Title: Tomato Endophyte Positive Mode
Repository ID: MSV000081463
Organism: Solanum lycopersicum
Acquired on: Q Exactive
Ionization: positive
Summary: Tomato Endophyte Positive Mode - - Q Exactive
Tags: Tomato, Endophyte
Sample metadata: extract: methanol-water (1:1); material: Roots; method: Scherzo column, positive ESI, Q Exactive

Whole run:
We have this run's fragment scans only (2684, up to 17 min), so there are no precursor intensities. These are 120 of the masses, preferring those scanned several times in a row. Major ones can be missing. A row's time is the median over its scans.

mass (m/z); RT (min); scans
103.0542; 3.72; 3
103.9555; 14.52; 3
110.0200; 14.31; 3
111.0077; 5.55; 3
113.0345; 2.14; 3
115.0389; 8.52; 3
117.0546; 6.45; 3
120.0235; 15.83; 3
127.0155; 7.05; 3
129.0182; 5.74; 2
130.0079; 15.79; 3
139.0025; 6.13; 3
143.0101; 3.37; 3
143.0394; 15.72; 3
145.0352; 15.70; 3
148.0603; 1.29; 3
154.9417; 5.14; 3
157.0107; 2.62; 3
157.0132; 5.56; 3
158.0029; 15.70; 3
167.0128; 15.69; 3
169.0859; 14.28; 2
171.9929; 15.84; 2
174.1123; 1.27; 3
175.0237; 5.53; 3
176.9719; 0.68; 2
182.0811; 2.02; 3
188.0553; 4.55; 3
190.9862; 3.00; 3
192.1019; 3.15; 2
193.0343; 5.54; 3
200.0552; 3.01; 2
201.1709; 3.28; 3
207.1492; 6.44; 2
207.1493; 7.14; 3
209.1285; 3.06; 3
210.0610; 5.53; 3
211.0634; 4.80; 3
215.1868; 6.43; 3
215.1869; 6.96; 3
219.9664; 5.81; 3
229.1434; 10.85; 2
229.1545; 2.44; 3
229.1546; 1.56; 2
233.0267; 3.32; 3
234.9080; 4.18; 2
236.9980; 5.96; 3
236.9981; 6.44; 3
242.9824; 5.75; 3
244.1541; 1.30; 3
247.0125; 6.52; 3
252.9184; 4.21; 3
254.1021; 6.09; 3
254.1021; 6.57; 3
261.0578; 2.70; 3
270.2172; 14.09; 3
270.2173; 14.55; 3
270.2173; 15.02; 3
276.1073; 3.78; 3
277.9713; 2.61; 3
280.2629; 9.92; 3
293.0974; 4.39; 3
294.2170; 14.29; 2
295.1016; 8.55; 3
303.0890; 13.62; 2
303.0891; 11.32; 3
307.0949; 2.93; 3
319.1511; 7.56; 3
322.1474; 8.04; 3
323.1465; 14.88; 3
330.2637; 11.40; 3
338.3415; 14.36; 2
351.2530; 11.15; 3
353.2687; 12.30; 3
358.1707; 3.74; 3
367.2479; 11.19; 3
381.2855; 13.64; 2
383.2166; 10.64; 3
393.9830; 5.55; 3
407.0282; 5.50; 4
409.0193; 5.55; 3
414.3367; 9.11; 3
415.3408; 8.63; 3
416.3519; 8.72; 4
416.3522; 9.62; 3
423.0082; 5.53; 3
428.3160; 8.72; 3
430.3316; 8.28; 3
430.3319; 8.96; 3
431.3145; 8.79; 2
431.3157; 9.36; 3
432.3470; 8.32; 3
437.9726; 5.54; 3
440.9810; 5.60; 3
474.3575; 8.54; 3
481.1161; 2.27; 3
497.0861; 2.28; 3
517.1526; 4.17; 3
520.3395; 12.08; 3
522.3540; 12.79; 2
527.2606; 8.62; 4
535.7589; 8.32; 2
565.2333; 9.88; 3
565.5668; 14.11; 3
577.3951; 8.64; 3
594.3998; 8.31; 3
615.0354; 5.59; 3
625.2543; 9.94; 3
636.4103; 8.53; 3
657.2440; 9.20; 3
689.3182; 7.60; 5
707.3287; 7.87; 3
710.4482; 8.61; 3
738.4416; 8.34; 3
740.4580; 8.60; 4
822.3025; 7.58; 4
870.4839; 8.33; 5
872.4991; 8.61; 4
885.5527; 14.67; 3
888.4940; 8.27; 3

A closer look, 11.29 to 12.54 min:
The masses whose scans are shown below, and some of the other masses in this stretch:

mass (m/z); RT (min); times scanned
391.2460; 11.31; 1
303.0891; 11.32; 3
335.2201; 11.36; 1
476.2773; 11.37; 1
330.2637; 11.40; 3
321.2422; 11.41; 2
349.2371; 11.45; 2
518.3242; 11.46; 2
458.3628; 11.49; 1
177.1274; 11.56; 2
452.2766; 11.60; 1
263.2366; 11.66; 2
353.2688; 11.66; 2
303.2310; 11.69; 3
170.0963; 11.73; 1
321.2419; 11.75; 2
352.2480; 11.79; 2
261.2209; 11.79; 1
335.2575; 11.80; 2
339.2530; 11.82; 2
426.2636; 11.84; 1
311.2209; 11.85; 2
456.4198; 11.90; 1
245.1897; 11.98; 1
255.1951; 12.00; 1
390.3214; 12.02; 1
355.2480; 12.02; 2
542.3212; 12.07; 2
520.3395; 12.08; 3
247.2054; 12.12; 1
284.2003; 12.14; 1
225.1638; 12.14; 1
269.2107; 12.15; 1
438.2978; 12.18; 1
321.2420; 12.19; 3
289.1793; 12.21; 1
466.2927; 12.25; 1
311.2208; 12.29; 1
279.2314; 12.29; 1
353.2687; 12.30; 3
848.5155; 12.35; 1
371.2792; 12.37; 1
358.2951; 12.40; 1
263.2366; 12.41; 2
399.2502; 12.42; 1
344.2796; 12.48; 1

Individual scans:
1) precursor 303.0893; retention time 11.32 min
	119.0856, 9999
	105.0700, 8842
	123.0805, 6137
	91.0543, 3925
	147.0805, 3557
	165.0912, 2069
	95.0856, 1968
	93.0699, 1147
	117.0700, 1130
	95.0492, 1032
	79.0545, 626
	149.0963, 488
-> Formula candidates: C13H19O6S+ 0.77; C16H16ClN2O2+ 0.22. Top candidate: [M+H]+ of C13H18O6S. Under C13H19O6S+: fragment formulas: 165.0912 C10H13O2+, 149.0963 C10H13O+, 147.0805 C10H11O+, 123.0805 C8H11O+, 119.0856 C9H11+, 117.0700 C9H9+, 105.0700 C8H9+, 95.0856 C7H11+, 95.0492 C6H7O+, 93.0699 C7H9+, 91.0543 C7H7+, 79.0545 C6H7+.

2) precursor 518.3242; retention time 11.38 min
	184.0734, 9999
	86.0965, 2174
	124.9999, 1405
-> C26H49NO7P+; most likely C26H48NO7P as [M+H]+. No structure assigned. (p = 0.78). Likely class: Glycerophospholipids.
Assigned peaks: 86.0965 = C5H12N+ | 124.9999 = C2H6O4P+ | 184.0734 = C5H15NO4P+

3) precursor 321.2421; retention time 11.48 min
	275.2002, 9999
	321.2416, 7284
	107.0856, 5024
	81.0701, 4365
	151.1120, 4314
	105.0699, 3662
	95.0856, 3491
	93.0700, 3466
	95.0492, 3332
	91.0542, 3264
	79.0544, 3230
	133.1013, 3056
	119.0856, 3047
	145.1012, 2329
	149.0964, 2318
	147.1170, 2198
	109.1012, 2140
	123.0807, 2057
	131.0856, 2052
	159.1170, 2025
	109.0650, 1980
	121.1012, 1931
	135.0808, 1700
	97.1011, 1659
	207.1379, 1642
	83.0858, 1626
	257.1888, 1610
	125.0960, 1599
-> A weak lead: FA 18:4;O ethyl ester, C20H32O3, [M+H]+. (p = 0.68).
Assigned peaks: 79.0544 = C6H7+ | 81.0701 = C6H9+ | 83.0858 = C6H11+ | 91.0542 = C7H7+ | 93.0700 = C7H9+ | 95.0492 = C6H7O+ | 95.0856 = C7H11+ | 97.1011 = C7H13+ | 105.0699 = C8H9+ | 107.0856 = C8H11+ | 109.0650 = C7H9O+ | 109.1012 = C8H13+ | 119.0856 = C9H11+ | 121.1012 = C9H13+ | 123.0807 = C8H11O+ | 125.0960 = C8H13O+ | 131.0856 = C10H11+ | 133.1013 = C10H13+ | 135.0808 = C9H11O+ | 145.1012 = C11H13+ | 147.1170 = C11H15+ | 149.0964 = C10H13O+ | 151.1120 = C10H15O+ | 159.1170 = C12H15+ | 207.1379 = C13H19O2+ | 275.2002 = C18H27O2+ | 321.2416 = C20H33O3+ (precursor)

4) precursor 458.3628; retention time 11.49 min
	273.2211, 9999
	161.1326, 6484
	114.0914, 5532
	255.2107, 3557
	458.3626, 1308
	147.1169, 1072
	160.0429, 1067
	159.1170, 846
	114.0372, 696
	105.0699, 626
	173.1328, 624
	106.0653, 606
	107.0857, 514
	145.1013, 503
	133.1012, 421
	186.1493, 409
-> [M+H]+ of C29H47NO3; a weak lead is CC(=O)N1CC(C)CCC12OC1CC3C4CCC5CC(O)CCC5(C)C4CCC3(C)C1C2C or something close to it. (p = 0.52). Likely class: Steroids and steroid derivatives.
Assigned peaks: 105.0699 = C8H9+ | 106.0653 = C7H8N+ | 107.0857 = C8H11+ | 114.0914 = C6H12NO+ | 133.1012 = C10H13+ | 145.1013 = C11H13+ | 147.1169 = C11H15+ | 159.1170 = C12H15+ | 161.1326 = C12H17+ | 173.1328 = C13H17+ | 186.1493 = C10H20NO2+ | 255.2107 = C19H27+ | 273.2211 = C19H29O+ | 458.3626 = C29H48NO3+ (precursor)
Possible structures for C29H47NO3 [M+H]+ (probability): CC(=O)N1CC(C)CCC12OC1CC3C4CCC5CC(O)CCC5(C)C4CCC3(C)C1C2C 0.33 | CC(=O)NCC(C)CCC1=C(C)C2C(CC3C4CCC5CC(O)CCC5(C)C4CCC32C)O1 0.07 | CC(=O)OC1CCC2(C)C(CCC3C2CCC2(C)C3CC3OC4(CCC(C)CN4)C(C)C32)C1 0.06 | something else 0.54

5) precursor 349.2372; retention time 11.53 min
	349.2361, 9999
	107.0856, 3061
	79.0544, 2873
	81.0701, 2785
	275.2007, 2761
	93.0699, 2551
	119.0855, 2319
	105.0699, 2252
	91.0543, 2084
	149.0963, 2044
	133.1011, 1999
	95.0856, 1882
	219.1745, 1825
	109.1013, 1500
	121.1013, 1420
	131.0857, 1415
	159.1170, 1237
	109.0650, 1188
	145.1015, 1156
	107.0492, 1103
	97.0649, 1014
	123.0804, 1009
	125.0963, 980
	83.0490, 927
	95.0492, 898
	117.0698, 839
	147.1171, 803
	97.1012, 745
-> A weak lead: MG 18:4;O, C21H34O5, [M+H-H2O]+. (p = 0.58).
Assigned peaks: 79.0544 = C6H7+ | 81.0701 = C6H9+ | 83.0490 = C5H7O+ | 91.0543 = C7H7+ | 93.0699 = C7H9+ | 95.0492 = C6H7O+ | 95.0856 = C7H11+ | 97.0649 = C6H9O+ | 97.1012 = C7H13+ | 105.0699 = C8H9+ | 107.0492 = C7H7O+ | 107.0856 = C8H11+ | 109.0650 = C7H9O+ | 109.1013 = C8H13+ | 117.0698 = C9H9+ | 119.0855 = C9H11+ | 121.1013 = C9H13+ | 123.0804 = C8H11O+ | 125.0963 = C8H13O+ | 131.0857 = C10H11+ | 133.1011 = C10H13+ | 145.1015 = C11H13+ | 147.1171 = C11H15+ | 149.0963 = C10H13O+ | 159.1170 = C12H15+ | 219.1745 = C15H23O+ | 275.2007 = C18H27O2+ | 349.2361 = C21H33O4+ (precursor)

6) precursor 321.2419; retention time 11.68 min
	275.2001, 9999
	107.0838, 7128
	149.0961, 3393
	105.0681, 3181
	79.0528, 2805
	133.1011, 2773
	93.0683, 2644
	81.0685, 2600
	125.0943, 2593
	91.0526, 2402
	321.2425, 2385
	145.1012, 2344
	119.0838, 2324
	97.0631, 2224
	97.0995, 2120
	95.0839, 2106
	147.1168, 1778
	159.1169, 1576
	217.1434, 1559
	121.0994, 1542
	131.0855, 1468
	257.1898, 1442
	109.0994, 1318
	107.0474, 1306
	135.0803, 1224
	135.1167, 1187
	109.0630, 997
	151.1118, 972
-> The ion is C20H33O3+. A better scan would help confirm this.

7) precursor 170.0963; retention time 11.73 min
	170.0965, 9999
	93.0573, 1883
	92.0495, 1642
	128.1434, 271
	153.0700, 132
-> [M+H]+ of Diphenylamine (C12H11N); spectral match. c1ccc(Nc2ccccc2)cc1. (Benzenoids / Benzene and substituted derivatives).
Assigned peaks: 92.0495 = C6H6N+ (piece *Nc1ccccc1) | 93.0573 = C6H7N+• | 153.0700 = C12H9+ | 170.0965 = C12H12N+ (precursor)

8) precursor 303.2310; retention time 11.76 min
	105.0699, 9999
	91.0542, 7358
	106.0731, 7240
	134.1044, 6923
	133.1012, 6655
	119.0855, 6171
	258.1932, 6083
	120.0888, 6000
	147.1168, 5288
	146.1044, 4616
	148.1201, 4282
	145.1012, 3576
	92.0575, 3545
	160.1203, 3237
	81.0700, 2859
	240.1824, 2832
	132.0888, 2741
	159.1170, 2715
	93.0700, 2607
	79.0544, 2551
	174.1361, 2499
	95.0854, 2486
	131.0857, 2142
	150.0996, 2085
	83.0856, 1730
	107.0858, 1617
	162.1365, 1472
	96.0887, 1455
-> The ion is C20H31O2+. (p = 0.99).
Assigned peaks: 79.0544 = C6H7+ | 81.0700 = C6H9+ | 83.0856 = C6H11+ | 91.0542 = C7H7+ | 93.0700 = C7H9+ | 95.0854 = C7H11+ | 105.0699 = C8H9+ | 107.0858 = C8H11+ | 119.0855 = C9H11+ | 131.0857 = C10H11+ | 133.1012 = C10H13+ | 145.1012 = C11H13+ | 147.1168 = C11H15+ | 159.1170 = C12H15+
Possible structures for C20H30O2 [M+H]+ (probability): Mibolerone, CC1CC2=CC(=O)CCC2C2CCC3(C)C(CCC3(C)O)C12 0.06 | Stenbolone, CC1=CC2(C)C(CCC3C2CCC2(C)C(O)CCC32)CC1=O 0.04 | something else 0.90

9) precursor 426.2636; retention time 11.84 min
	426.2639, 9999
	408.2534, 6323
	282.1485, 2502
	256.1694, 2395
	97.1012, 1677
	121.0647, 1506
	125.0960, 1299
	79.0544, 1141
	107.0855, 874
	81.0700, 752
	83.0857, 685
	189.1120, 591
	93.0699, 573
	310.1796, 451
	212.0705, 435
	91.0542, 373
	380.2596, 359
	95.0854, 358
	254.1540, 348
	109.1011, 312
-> C26H36NO4+; most likely C26H35NO4 as [M+H]+. No structure assigned. (p = 0.94).
Assigned peaks: 79.0544 = C6H7+ | 81.0700 = C6H9+ | 83.0857 = C6H11+ | 91.0542 = C7H7+ | 93.0699 = C7H9+ | 95.0854 = C7H11+ | 97.1012 = C7H13+ | 107.0855 = C8H11+ | 109.1011 = C8H13+ | 121.0647 = C8H9O+ | 125.0960 = C8H13O+ | 189.1120 = C9H17O4+ | 212.0705 = C13H10NO2+ | 254.1540 = C17H20NO+ | 256.1694 = C17H22NO+ | 282.1485 = C18H20NO2+ | 310.1796 = C20H24NO2+ | 380.2596 = C25H34NO2+ | 408.2534 = C26H34NO3+ | 426.2639 = C26H36NO4+ (precursor)

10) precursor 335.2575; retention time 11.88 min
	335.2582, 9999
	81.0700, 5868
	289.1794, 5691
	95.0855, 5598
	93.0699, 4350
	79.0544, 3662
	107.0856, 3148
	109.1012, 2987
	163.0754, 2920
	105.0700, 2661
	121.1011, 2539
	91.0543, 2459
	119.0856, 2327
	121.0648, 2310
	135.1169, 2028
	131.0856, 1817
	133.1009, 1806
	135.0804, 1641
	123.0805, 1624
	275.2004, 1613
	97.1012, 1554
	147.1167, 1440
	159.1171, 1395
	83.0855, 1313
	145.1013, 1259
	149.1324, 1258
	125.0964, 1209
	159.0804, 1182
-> A weak lead: MG 18:3, C21H36O4, [M+H-H2O]+. (p = 0.66).
Assigned peaks: 79.0544 = C6H7+ | 81.0700 = C6H9+ | 83.0855 = C6H11+ | 91.0543 = C7H7+ | 93.0699 = C7H9+ | 95.0855 = C7H11+ | 97.1012 = C7H13+ | 105.0700 = C8H9+ | 107.0856 = C8H11+ | 109.1012 = C8H13+ | 119.0856 = C9H11+ | 121.0648 = C8H9O+ | 121.1011 = C9H13+ | 123.0805 = C8H11O+ | 125.0964 = C8H13O+ | 131.0856 = C10H11+ | 133.1009 = C10H13+ | 135.0804 = C9H11O+ | 135.1169 = C10H15+ | 145.1013 = C11H13+ | 147.1167 = C11H15+ | 149.1324 = C11H17+ | 159.0804 = C11H11O+ | 159.1171 = C12H15+ | 163.0754 = C10H11O2+ | 275.2004 = C18H27O2+ | 335.2582 = C21H35O3+ (precursor)

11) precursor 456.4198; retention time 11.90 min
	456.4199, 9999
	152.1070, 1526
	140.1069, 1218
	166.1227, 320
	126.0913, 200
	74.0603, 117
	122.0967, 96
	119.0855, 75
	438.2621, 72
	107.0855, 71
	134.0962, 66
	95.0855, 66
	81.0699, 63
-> Ion formula probably C31H54NO+. (p = 0.73). Likely class: Steroids and steroid derivatives.
Assigned peaks: 74.0603 = C3H8NO+ | 81.0699 = C6H9+ | 95.0855 = C7H11+ | 107.0855 = C8H11+ | 119.0855 = C9H11+ | 122.0967 = C8H12N+ | 126.0913 = C7H12NO+ | 134.0962 = C9H12N+ | 140.1069 = C8H14NO+ | 152.1070 = C9H14NO+ | 166.1227 = C10H16NO+ | 456.4199 = C31H54NO+ (precursor)

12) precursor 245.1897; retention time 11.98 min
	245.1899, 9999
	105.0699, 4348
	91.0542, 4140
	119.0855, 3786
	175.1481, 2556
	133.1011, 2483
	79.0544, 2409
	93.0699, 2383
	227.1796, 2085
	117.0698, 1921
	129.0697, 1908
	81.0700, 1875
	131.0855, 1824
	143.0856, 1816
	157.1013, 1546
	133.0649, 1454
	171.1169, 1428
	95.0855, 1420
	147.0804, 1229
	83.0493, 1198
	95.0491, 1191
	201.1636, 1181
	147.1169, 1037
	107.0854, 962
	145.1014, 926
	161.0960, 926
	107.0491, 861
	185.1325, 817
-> The ion is C17H25O+. (p = 1.00).
Assigned peaks: 79.0544 = C6H7+ | 81.0700 = C6H9+ | 83.0493 = C5H7O+ | 91.0542 = C7H7+ | 93.0699 = C7H9+ | 95.0491 = C6H7O+ | 95.0855 = C7H11+ | 105.0699 = C8H9+ | 107.0491 = C7H7O+ | 107.0854 = C8H11+ | 117.0698 = C9H9+ | 119.0855 = C9H11+ | 129.0697 = C10H9+ | 131.0855 = C10H11+ | 133.0649 = C9H9O+ | 133.1011 = C10H13+ | 143.0856 = C11H11+ | 145.1014 = C11H13+ | 147.0804 = C10H11O+ | 147.1169 = C11H15+ | 157.1013 = C12H13+ | 161.0960 = C11H13O+ | 171.1169 = C13H15+ | 175.1481 = C13H19+ | 185.1325 = C14H17+ | 201.1636 = C15H21+ | 227.1796 = C17H23+ | 245.1899 = C17H25O+ (precursor)

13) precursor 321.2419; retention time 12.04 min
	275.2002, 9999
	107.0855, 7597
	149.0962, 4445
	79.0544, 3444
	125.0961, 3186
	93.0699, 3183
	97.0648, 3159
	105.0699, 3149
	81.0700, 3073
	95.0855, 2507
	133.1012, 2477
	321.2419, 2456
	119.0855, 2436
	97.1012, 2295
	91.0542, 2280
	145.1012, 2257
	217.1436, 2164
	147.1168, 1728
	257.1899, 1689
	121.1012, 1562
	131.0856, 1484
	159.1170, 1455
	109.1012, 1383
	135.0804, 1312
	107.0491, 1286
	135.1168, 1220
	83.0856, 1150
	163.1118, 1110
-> A weak lead: FA 18:4;O ethyl ester, C20H32O3, [M+H]+. (p = 0.69).
Assigned peaks: 79.0544 = C6H7+ | 81.0700 = C6H9+ | 83.0856 = C6H11+ | 91.0542 = C7H7+ | 93.0699 = C7H9+ | 95.0855 = C7H11+ | 97.0648 = C6H9O+ | 97.1012 = C7H13+ | 105.0699 = C8H9+ | 107.0491 = C7H7O+ | 107.0855 = C8H11+ | 109.1012 = C8H13+ | 119.0855 = C9H11+ | 121.1012 = C9H13+ | 125.0961 = C8H13O+ | 131.0856 = C10H11+ | 133.1012 = C10H13+ | 135.0804 = C9H11O+ | 135.1168 = C10H15+ | 145.1012 = C11H13+ | 147.1168 = C11H15+ | 149.0962 = C10H13O+ | 159.1170 = C12H15+ | 163.1118 = C11H15O+ | 257.1899 = C18H25O+ | 275.2002 = C18H27O2+ | 321.2419 = C20H33O3+ (precursor)

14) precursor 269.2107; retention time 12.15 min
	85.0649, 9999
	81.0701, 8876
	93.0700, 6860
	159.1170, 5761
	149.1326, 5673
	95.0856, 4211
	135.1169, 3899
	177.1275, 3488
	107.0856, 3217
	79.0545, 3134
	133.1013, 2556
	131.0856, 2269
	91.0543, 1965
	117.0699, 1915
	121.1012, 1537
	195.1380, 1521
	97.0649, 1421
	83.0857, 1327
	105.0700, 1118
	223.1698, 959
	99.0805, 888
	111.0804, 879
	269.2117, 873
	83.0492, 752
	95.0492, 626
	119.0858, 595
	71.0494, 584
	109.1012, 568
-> Ion formula probably C16H29O3+. (p = 0.86).
Assigned peaks: 71.0494 = C4H7O+ | 79.0545 = C6H7+ | 81.0701 = C6H9+ | 83.0492 = C5H7O+ | 83.0857 = C6H11+ | 85.0649 = C5H9O+ | 91.0543 = C7H7+ | 93.0700 = C7H9+ | 95.0492 = C6H7O+ | 95.0856 = C7H11+ | 97.0649 = C6H9O+ | 99.0805 = C6H11O+ | 105.0700 = C8H9+ | 107.0856 = C8H11+ | 109.1012 = C8H13+ | 111.0804 = C7H11O+ | 117.0699 = C9H9+ | 119.0858 = C9H11+ | 121.1012 = C9H13+ | 131.0856 = C10H11+ | 133.1013 = C10H13+ | 135.1169 = C10H15+ | 149.1326 = C11H17+ | 195.1380 = C12H19O2+ | 223.1698 = C14H23O2+ | 269.2117 = C16H29O3+ (precursor)

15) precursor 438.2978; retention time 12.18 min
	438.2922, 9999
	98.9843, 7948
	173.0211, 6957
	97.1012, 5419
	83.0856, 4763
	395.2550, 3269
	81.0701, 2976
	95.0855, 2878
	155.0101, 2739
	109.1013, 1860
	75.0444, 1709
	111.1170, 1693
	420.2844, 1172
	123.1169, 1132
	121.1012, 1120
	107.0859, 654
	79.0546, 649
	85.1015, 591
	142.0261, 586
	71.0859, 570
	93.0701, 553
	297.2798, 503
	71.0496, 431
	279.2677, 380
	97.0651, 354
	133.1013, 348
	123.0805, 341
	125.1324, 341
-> Formula candidates: C21H45NO6P+ 0.85. Top candidate: [M+H]+ of C21H44NO6P. Under C21H45NO6P+: peaks explained: 395.2550 C19H40O6P+, 297.2798 C19H37O2+, 279.2677 C19H35O+, 173.0211 C3H10O6P+, 155.0101 C3H8O5P+, 142.0261 C2H9NO4P+, 133.1013 C10H13+, 125.1324 C9H17+, 123.1169 C9H15+, 123.0805 C8H11O+, 121.1012 C9H13+, 111.1170 C8H15+, 109.1013 C8H13+, 107.0859 C8H11+, 98.9843 H4O4P+, 97.1012 C7H13+, 97.0651 C6H9O+, 95.0855 C7H11+, 93.0701 C7H9+, 85.1015 C6H13+, 83.0856 C6H11+, 81.0701 C6H9+, 79.0546 C6H7+, 75.0444 C3H7O2+, 71.0859 C5H11+, 71.0496 C4H7O+.

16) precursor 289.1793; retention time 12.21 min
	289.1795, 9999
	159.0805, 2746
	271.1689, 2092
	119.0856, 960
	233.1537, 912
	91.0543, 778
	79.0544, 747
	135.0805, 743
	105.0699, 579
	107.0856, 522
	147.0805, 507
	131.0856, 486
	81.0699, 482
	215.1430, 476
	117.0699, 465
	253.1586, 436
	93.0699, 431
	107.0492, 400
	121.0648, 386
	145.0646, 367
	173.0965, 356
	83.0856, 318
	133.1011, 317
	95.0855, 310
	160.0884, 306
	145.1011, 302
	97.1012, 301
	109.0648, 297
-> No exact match. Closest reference: Prostaglandin A1, CCCCCC(O)C=CC1C=CC(=O)C1CCCCCCC(=O)O ([M+H-H2O]+ 319.2268), shifted by -30.0470 (-C2H6). Ion formula C18H25O3+. The scaffold is a hypothesis.
Assigned peaks: 79.0544 = C6H7+ | 81.0699 = C6H9+ | 83.0856 = C6H11+ | 91.0543 = C7H7+ | 93.0699 = C7H9+ | 95.0855 = C7H11+ | 105.0699 = C8H9+ | 107.0492 = C7H7O+ | 107.0856 = C8H11+ | 109.0648 = C7H9O+ | 117.0699 = C9H9+ | 119.0856 = C9H11+ | 121.0648 = C8H9O+ | 131.0856 = C10H11+ | 133.1011 = C10H13+ | 135.0805 = C9H11O+ | 145.0646 = C10H9O+ | 145.1011 = C11H13+ | 147.0805 = C10H11O+ | 159.0805 = C11H11O+ | 173.0965 = C12H13O+ | 253.1586 = C18H21O+ | 271.1689 = C18H23O2+ | 289.1795 = C18H25O3+ (precursor)

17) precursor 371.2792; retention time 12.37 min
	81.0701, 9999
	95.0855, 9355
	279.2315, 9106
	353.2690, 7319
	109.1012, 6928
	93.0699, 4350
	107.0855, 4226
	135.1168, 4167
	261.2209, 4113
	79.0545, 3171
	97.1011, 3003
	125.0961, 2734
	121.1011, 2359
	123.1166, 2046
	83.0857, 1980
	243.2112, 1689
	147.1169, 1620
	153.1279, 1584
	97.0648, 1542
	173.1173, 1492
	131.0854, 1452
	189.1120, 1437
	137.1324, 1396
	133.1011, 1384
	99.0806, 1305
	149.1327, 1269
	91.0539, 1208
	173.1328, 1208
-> A weak lead: MG 18:2;O, C21H38O5, [M+H]+. (p = 0.70).
Assigned peaks: 79.0545 = C6H7+ | 81.0701 = C6H9+ | 83.0857 = C6H11+ | 91.0539 = C7H7+ | 93.0699 = C7H9+ | 95.0855 = C7H11+ | 97.0648 = C6H9O+ | 97.1011 = C7H13+ | 99.0806 = C6H11O+ | 107.0855 = C8H11+ | 109.1012 = C8H13+ | 121.1011 = C9H13+ | 123.1166 = C9H15+ | 125.0961 = C8H13O+ | 131.0854 = C10H11+ | 133.1011 = C10H13+ | 135.1168 = C10H15+ | 137.1324 = C10H17+ | 147.1169 = C11H15+ | 149.1327 = C11H17+ | 153.1279 = C10H17O+ | 173.1173 = C9H17O3+ | 173.1328 = C13H17+ | 189.1120 = C9H17O4+ | 243.2112 = C18H27+ | 261.2209 = C18H29O+ | 279.2315 = C18H31O2+ | 353.2690 = C21H37O4+

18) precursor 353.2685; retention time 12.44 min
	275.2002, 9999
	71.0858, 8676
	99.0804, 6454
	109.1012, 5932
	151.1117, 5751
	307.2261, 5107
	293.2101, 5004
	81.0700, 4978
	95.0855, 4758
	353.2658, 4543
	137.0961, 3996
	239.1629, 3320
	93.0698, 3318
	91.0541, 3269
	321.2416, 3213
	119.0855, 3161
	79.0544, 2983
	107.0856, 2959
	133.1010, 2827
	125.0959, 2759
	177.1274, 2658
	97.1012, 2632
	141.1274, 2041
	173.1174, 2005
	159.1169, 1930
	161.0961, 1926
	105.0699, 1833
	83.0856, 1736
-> Appears at about the same time as scan 17, and together they fit one molecule, C21H38O5, as [M+H]+ there and [M+H-H2O]+ here. That would make the ion C21H37O4+.
Assigned peaks: 71.0858 = C5H11+ | 79.0544 = C6H7+ | 81.0700 = C6H9+ | 83.0856 = C6H11+ | 91.0541 = C7H7+ | 93.0698 = C7H9+ | 95.0855 = C7H11+ | 97.1012 = C7H13+ | 99.0804 = C6H11O+ | 105.0699 = C8H9+ | 107.0856 = C8H11+ | 109.1012 = C8H13+ | 119.0855 = C9H11+ | 125.0959 = C8H13O+ | 133.1010 = C10H13+ | 137.0961 = C9H13O+ | 141.1274 = C9H17O+ | 151.1117 = C10H15O+ | 159.1169 = C12H15+ | 161.0961 = C11H13O+ | 173.1174 = C9H17O3+ | 177.1274 = C12H17O+ | 275.2002 = C18H27O2+ | 293.2101 = C18H29O3+ | 307.2261 = C19H31O3+ | 321.2416 = C20H33O3+ | 353.2658 = C21H37O4+ (precursor)

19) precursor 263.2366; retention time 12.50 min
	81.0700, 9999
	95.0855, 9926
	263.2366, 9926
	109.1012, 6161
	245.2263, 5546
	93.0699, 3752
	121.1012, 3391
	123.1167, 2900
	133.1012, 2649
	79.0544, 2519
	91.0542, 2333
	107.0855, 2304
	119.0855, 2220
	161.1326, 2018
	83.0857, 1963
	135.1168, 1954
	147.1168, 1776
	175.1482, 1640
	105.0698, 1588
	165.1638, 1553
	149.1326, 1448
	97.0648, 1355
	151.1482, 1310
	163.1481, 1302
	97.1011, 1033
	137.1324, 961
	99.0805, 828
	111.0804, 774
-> The ion is C18H31O+. (p = 1.00). Likely class: Fatty Acyls.
Assigned peaks: 79.0544 = C6H7+ | 81.0700 = C6H9+ | 83.0857 = C6H11+ | 91.0542 = C7H7+ | 93.0699 = C7H9+ | 95.0855 = C7H11+ | 97.0648 = C6H9O+ | 97.1011 = C7H13+ | 99.0805 = C6H11O+ | 105.0698 = C8H9+ | 107.0855 = C8H11+ | 109.1012 = C8H13+ | 111.0804 = C7H11O+ | 119.0855 = C9H11+ | 121.1012 = C9H13+ | 123.1167 = C9H15+ | 133.1012 = C10H13+ | 135.1168 = C10H15+ | 137.1324 = C10H17+ | 147.1168 = C11H15+ | 149.1326 = C11H17+ | 151.1482 = C11H19+ | 161.1326 = C12H17+ | 163.1481 = C12H19+ | 165.1638 = C12H21+ | 175.1482 = C13H19+ | 245.2263 = C18H29+ | 263.2366 = C18H31O+ (precursor)

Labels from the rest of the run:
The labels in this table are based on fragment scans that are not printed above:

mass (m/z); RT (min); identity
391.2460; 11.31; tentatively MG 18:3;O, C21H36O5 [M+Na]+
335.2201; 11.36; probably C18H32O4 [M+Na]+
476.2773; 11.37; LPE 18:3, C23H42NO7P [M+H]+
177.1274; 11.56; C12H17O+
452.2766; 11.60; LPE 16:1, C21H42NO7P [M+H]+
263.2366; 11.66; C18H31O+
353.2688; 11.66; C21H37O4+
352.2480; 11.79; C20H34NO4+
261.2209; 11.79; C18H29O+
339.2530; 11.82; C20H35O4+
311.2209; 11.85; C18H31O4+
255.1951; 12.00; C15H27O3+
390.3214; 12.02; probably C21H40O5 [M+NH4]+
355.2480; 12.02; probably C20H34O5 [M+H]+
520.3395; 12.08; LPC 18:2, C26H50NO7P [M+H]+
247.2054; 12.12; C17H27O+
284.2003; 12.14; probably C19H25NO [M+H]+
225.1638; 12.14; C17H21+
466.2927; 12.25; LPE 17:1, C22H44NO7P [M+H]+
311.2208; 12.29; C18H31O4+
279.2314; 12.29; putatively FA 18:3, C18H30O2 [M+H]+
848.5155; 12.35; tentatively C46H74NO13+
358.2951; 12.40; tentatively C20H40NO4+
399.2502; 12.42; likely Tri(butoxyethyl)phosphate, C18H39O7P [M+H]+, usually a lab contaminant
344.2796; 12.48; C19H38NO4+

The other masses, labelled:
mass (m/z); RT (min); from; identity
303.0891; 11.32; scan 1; no label
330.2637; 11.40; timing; probably [M+NH4]+ of the molecule that gives 335.2201 (C18H32O4)
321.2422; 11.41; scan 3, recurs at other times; tentatively FA 18:4;O ethyl ester, C20H32O3 [M+H]+ (perhaps background, or a peak's tail)
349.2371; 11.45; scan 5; tentatively MG 18:4;O, C21H34O5 [M+H-H2O]+
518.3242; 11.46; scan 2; probably C26H48NO7P [M+H]+
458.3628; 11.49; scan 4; tentatively CC(=O)N1CC(C)CCC12OC1CC3C4CCC5CC(O)CCC5(C)C4CCC3(C)C1C2C or an isomer, C29H47NO3 [M+H]+
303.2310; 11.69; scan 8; C20H31O2+
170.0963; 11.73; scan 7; putatively Diphenylamine, C12H11N [M+H]+
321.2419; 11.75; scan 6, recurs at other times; probably C20H33O3+ (perhaps background, or a peak's tail)
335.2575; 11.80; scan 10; tentatively MG 18:3, C21H36O4 [M+H-H2O]+
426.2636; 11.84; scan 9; probably C26H35NO4 [M+H]+
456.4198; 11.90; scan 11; tentatively C31H54NO+
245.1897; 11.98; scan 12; C17H25O+
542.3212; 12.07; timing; probably [M+Na]+ of the molecule that gives 520.3395 (LPC 18:2)
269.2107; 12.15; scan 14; tentatively C16H29O3+
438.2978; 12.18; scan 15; no label
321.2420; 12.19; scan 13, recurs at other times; tentatively FA 18:4;O ethyl ester, C20H32O3 [M+H]+ (perhaps background, or a peak's tail)
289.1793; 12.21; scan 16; C18H25O3+
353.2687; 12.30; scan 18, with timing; probably [M+H-H2O]+ of the molecule that gives 371.2792 (tentatively MG 18:2;O)
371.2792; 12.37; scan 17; tentatively MG 18:2;O, C21H38O5 [M+H]+
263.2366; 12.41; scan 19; C18H31O+

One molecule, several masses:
- At 11.36 min, 2 masses probably come from one molecule, C18H32O4: 335.2201 [M+Na]+ and 330.2637 [M+NH4]+.
- At 12.08 min, 2 masses probably come from one molecule, LPC 18:2 (C26H50NO7P): 520.3395 [M+H]+ and 542.3212 [M+Na]+.
- At 12.37 min, 2 masses probably come from one molecule, tentatively MG 18:2;O (C21H38O5): 371.2792 [M+H]+ and 353.2687 [M+H-H2O]+.